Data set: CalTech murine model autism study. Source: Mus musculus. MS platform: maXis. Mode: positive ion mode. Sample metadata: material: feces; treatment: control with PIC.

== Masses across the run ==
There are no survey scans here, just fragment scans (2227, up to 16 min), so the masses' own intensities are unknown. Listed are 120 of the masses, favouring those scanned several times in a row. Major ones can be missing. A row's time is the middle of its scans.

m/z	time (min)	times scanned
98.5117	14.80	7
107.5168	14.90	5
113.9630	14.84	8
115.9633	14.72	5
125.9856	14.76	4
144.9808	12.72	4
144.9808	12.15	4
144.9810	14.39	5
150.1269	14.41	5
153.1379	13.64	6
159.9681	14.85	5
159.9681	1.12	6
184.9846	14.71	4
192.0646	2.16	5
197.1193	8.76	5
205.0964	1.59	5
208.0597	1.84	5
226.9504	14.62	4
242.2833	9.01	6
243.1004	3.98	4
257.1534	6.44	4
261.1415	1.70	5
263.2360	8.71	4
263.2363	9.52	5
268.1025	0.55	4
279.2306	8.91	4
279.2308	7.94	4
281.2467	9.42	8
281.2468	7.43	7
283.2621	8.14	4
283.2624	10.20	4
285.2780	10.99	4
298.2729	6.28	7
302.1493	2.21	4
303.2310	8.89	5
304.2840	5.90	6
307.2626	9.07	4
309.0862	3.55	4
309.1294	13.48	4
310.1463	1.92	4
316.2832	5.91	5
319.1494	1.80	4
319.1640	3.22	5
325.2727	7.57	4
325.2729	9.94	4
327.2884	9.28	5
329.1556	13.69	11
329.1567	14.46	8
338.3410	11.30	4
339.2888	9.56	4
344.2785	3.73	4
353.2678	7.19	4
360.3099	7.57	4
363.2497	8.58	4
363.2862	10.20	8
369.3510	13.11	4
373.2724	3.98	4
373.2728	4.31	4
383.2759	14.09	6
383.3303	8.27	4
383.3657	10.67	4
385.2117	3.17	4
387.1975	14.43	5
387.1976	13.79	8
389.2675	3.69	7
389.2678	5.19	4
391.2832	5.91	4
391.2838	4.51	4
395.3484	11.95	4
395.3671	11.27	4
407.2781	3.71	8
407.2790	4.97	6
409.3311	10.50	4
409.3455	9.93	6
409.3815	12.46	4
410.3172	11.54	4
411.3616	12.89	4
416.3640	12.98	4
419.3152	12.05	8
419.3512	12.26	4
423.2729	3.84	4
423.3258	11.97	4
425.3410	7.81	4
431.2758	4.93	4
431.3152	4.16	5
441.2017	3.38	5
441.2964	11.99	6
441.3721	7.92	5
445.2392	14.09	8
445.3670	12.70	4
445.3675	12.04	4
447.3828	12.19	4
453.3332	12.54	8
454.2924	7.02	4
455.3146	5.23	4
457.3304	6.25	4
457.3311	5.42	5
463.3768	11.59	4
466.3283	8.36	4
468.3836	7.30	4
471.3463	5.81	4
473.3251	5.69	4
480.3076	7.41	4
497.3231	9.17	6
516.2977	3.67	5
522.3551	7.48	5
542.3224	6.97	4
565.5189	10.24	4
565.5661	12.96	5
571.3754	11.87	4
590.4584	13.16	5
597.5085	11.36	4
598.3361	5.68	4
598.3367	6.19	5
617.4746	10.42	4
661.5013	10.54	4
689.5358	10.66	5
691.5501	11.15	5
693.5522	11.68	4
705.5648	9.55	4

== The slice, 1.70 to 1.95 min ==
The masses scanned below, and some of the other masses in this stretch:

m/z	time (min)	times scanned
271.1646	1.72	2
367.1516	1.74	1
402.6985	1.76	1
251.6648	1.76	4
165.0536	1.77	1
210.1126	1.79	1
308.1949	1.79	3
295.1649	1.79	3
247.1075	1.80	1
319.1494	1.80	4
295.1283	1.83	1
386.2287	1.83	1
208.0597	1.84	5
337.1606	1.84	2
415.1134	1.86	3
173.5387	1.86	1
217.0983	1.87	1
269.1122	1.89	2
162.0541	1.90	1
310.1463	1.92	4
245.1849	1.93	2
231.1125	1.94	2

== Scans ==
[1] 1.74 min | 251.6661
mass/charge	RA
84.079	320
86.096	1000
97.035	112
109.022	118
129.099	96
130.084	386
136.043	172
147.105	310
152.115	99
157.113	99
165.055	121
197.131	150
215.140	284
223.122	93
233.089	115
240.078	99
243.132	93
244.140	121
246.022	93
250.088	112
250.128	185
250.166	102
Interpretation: Not annotated.

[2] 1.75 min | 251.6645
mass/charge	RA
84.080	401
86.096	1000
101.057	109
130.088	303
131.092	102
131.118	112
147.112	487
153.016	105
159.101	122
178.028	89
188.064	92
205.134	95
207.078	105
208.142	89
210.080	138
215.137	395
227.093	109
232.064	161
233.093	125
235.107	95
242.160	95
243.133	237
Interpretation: Unassigned.

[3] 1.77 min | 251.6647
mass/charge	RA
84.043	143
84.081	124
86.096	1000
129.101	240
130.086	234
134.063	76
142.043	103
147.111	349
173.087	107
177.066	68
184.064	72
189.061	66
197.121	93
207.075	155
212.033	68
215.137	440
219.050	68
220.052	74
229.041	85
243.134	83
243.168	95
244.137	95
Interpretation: No annotation.

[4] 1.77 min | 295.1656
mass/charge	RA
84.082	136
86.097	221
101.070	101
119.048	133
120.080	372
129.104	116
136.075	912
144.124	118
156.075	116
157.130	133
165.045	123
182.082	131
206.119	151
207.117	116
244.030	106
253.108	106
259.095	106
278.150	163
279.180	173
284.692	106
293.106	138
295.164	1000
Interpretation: Composition C15H23N2O4+; not identified further. This scan alone may not settle the call.

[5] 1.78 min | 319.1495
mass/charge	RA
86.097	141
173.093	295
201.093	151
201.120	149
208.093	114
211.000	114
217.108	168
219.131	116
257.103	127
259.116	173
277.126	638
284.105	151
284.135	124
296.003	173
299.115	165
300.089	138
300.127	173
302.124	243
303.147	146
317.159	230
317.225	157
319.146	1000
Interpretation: Precursor loses NH3 to 302.124, C6H10O4 to 173.093.

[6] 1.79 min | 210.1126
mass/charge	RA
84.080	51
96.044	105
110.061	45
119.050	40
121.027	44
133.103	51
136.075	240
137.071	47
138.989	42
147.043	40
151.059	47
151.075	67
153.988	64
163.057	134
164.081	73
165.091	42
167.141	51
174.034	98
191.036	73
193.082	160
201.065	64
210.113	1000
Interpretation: Precursor loses CH3NO to 165.091, C3H9NO2 to 119.050. Small ions: 151.075 C9H11O2+, 136.075 C8H10NO+, 96.044 C5H6NO+, 84.080 C5H10N+.

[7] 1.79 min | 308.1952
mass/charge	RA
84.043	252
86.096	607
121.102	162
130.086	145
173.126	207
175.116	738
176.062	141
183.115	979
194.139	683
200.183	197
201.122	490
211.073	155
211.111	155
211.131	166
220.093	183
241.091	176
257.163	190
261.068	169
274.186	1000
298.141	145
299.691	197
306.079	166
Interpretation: Small ions: 130.086 C6H12NO2+, 86.096 C5H12N+, 84.043 C4H6NO+.

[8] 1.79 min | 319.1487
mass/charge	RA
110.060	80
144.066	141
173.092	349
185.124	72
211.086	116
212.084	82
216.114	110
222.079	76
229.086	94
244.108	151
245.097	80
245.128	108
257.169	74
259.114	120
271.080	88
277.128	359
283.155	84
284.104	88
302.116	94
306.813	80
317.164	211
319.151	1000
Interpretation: Best ion formula, uncertain: C14H19N6O3+. This scan alone may not settle the call.

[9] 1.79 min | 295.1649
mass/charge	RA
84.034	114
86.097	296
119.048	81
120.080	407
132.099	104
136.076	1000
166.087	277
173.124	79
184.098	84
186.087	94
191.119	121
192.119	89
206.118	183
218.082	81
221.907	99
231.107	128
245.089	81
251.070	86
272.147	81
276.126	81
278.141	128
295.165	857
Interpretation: C15H23N2O4+; most likely C15H22N2O4 as [M+H]+. No structure assigned. Likely class: Carboxylic acids and derivatives.
Peaks: m/z 86.097 C5H12N+; m/z 119.048 C8H7O+; m/z 120.080 C8H10N+; m/z 136.076 C8H10NO+; m/z 295.165 C15H23N2O4+ (precursor)
Ranked candidates for C15H22N2O4 [M+H]+: H-Tyr-Leu-OH, CC(C)CC(NC(=O)C(N)Cc1ccc(O)cc1)C(=O)O: 0.10; H-Tyr-Ile-OH, CCC(C)C(NC(=O)C(N)Cc1ccc(O)cc1)C(=O)O: 0.05; H-Leu-Tyr-OH, CC(C)CC(N)C(=O)NC(Cc1ccc(O)cc1)C(=O)O: 0.04; CCCCC(NC(=O)C(N)Cc1ccc(O)cc1)C(=O)O: 0.04; other: 0.77

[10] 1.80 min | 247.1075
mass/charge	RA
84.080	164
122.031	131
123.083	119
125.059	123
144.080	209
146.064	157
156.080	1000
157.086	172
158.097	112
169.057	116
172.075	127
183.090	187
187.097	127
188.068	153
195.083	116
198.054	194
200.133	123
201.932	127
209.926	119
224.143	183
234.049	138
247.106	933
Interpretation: Composition C13H15N2O3+; not identified further.

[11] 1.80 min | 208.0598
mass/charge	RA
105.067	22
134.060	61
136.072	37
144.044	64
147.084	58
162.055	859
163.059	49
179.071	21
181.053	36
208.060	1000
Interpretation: C10H10NO4+; most likely C10H9NO4 as [M+H]+. No structure assigned. This scan alone may not settle the call.
Peaks: m/z 134.060 C8H8NO+; m/z 144.044 C9H6NO+; m/z 162.055 C9H8NO2+; m/z 208.060 C10H10NO4+ (precursor)
Ranked candidates for C10H9NO4 [M+H]+: 2-(6-hydroxy-2-oxo-1,3-dihydroindol-3-yl)acetic acid, O=C(O)CC1C(=O)Nc2cc(O)ccc21: 0.07; 2-(7-hydroxy-2-oxo-1,3-dihydroindol-3-yl)acetic acid, O=C(O)CC1C(=O)Nc2c(O)cccc21: 0.06; 2-(5-hydroxy-2-oxo-1,3-dihydroindol-3-yl)acetic acid, O=C(O)CC1C(=O)Nc2ccc(O)cc21 (in silico): 0.04; other: 0.83

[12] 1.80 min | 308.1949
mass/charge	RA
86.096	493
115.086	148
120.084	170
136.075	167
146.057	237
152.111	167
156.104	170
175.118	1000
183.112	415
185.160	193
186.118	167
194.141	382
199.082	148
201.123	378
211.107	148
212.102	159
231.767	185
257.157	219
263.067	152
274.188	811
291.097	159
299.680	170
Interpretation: Small ions: 115.086 C5H11N2O+, 86.096 C5H12N+.

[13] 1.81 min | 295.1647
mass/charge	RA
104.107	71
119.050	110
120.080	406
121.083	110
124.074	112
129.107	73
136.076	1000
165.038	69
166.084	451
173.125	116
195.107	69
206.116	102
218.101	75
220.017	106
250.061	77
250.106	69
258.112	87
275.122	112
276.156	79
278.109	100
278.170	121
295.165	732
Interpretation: [M+H]+ of C15H22N2O4; a weak lead is H-Tyr-Leu-OH, CC(C)CC(NC(=O)C(N)Cc1ccc(O)cc1)C(=O)O or something close to it. Likely class: Carboxylic acids and derivatives.
Peaks: m/z 104.107 C5H14NO+; m/z 119.050 C8H7O+; m/z 120.080 C8H10N+; m/z 124.074 C7H10NO+; m/z 136.076 C8H10NO+; m/z 206.116 C12H16NO2+; m/z 250.106 C13H16NO4+; m/z 295.165 C15H23N2O4+ (precursor)
Ranked candidates for C15H22N2O4 [M+H]+: H-Tyr-Leu-OH, CC(C)CC(NC(=O)C(N)Cc1ccc(O)cc1)C(=O)O: 0.16; H-Tyr-Ile-OH, CCC(C)C(NC(=O)C(N)Cc1ccc(O)cc1)C(=O)O: 0.05; other: 0.79

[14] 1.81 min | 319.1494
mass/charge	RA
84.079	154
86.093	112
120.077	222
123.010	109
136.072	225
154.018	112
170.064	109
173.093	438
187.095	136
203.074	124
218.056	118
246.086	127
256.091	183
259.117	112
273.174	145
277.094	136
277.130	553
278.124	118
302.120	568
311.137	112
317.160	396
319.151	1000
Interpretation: Best ion formula, uncertain: C14H19N6O3+. This scan alone may not settle the call.

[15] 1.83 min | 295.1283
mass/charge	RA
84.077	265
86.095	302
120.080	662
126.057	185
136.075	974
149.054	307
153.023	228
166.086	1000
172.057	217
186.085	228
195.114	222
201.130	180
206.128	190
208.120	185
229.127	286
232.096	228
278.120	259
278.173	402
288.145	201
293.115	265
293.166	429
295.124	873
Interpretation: [M+H]+ of C14H18N2O5; a weak lead is Glutamylphenylalanine, NC(CCC(=O)NC(Cc1ccccc1)C(=O)O)C(=O)O or something close to it.

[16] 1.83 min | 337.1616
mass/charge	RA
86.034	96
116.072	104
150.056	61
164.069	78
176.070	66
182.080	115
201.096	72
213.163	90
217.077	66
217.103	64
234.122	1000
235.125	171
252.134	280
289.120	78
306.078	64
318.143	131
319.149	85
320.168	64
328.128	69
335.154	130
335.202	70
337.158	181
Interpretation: Best ion formula, uncertain: C14H21N6O4+. Another ion of the same compound would help confirm this.
Peaks: m/z 164.069 C9H10NO2+; m/z 176.070 C10H10NO2+; m/z 182.080 C9H12NO3+; m/z 201.096 C7H13N4O3+; m/z 217.103 C6H13N6O3+; m/z 234.122 C12H16N3O2+; m/z 252.134 C12H18N3O3+; m/z 318.143 C14H18N6O3+•; m/z 319.149 C14H19N6O3+; m/z 337.158 C14H21N6O4+ (precursor)

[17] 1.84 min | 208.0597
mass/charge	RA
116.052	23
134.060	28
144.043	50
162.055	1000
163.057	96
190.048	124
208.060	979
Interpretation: Composition C10H10NO4+; not identified further.
Peaks: m/z 144.043 C9H6NO+; m/z 162.055 C9H8NO2+; m/z 190.048 C10H8NO3+; m/z 208.060 C10H10NO4+ (precursor)

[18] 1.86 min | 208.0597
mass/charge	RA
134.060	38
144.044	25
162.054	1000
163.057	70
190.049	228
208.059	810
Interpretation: Composition C10H10NO4+; not identified further.
Peaks: m/z 162.054 C9H8NO2+; m/z 190.049 C10H8NO3+; m/z 208.059 C10H10NO4+ (precursor)

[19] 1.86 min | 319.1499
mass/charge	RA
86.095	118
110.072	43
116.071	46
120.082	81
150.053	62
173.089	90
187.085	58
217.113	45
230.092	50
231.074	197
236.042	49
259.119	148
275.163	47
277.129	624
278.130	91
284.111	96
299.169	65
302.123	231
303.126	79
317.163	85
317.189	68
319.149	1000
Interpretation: Best ion formula, uncertain: C14H19N6O3+. This scan alone may not settle the call.
Peaks: m/z 86.095 C5H12N+; m/z 116.071 C5H10NO2+; m/z 150.053 C6H6N4O+•; m/z 230.092 C12H12N3O2+; m/z 259.119 C13H15N4O2+; m/z 277.129 C13H17N4O3+; m/z 302.123 C14H16N5O3+; m/z 319.149 C14H19N6O3+ (precursor)

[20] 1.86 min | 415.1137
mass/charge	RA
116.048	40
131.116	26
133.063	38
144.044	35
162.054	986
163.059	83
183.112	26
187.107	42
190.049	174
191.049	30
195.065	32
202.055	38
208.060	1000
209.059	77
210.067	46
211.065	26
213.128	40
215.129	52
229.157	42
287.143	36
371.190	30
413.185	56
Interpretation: Appears at about the same time as scan 11, and together they fit one molecule, C10H9NO4, as [M+H]+ there and [2M+H]+ here. So this ion is probably C20H19N2O8+.
Peaks: m/z 162.054 C9H8NO2+; m/z 190.049 C10H8NO3+; m/z 208.060 C10H10NO4+; m/z 209.059 C14H9O2+

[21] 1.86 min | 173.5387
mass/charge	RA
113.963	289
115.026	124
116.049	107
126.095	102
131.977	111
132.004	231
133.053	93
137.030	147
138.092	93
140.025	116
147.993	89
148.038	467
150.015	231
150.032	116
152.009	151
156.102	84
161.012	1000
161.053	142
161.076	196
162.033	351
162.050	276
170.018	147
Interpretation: Not annotated.

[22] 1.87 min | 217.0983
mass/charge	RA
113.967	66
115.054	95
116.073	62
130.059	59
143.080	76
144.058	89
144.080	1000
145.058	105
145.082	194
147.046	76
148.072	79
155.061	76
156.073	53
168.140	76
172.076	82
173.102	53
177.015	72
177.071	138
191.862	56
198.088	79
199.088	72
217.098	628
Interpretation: Small ions: 115.054 C9H7+.

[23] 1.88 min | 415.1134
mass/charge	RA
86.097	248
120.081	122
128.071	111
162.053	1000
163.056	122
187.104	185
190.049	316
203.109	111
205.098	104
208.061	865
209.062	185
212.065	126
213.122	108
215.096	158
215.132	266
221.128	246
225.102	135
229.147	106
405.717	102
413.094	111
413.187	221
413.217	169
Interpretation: Appears at about the same time as scan 11, and together they fit one molecule, C10H9NO4, as [M+H]+ there and [2M+H]+ here. That would make the ion C20H19N2O8+.

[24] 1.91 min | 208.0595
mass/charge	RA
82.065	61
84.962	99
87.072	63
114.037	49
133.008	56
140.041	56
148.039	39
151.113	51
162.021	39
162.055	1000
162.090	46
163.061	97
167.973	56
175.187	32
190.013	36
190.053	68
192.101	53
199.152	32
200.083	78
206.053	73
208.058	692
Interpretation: Composition C10H10NO4+; not identified further. This scan alone may not settle the call.

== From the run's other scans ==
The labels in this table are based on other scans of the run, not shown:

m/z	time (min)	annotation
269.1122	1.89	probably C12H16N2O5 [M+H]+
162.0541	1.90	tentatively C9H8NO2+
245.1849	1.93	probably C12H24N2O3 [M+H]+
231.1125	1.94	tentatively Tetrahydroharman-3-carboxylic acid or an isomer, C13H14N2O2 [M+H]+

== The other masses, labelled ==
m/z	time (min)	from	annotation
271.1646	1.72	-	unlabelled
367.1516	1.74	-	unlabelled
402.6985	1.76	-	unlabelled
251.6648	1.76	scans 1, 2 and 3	unlabelled
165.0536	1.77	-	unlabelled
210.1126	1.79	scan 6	unlabelled
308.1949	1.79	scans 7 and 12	unlabelled
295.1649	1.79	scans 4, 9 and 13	tentatively H-Tyr-Leu-OH or an isomer, C15H22N2O4 [M+H]+
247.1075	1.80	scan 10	probably C13H15N2O3+
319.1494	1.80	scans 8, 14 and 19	tentatively C14H19N6O3+
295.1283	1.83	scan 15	tentatively Glutamylphenylalanine or an isomer, C14H18N2O5 [M+H]+
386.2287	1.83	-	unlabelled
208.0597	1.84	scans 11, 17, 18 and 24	probably C10H9NO4 [M+H]+
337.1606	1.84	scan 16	tentatively C14H21N6O4+
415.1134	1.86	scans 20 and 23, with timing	probably [2M+H]+ of the molecule that gives 208.0597 (C10H9NO4)
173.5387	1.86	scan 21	unlabelled
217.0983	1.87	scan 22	unlabelled
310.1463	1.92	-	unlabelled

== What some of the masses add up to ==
- At 1.84 min, 2 masses probably come from one molecule, C10H9NO4: 208.0597 [M+H]+ and 415.1134 [2M+H]+.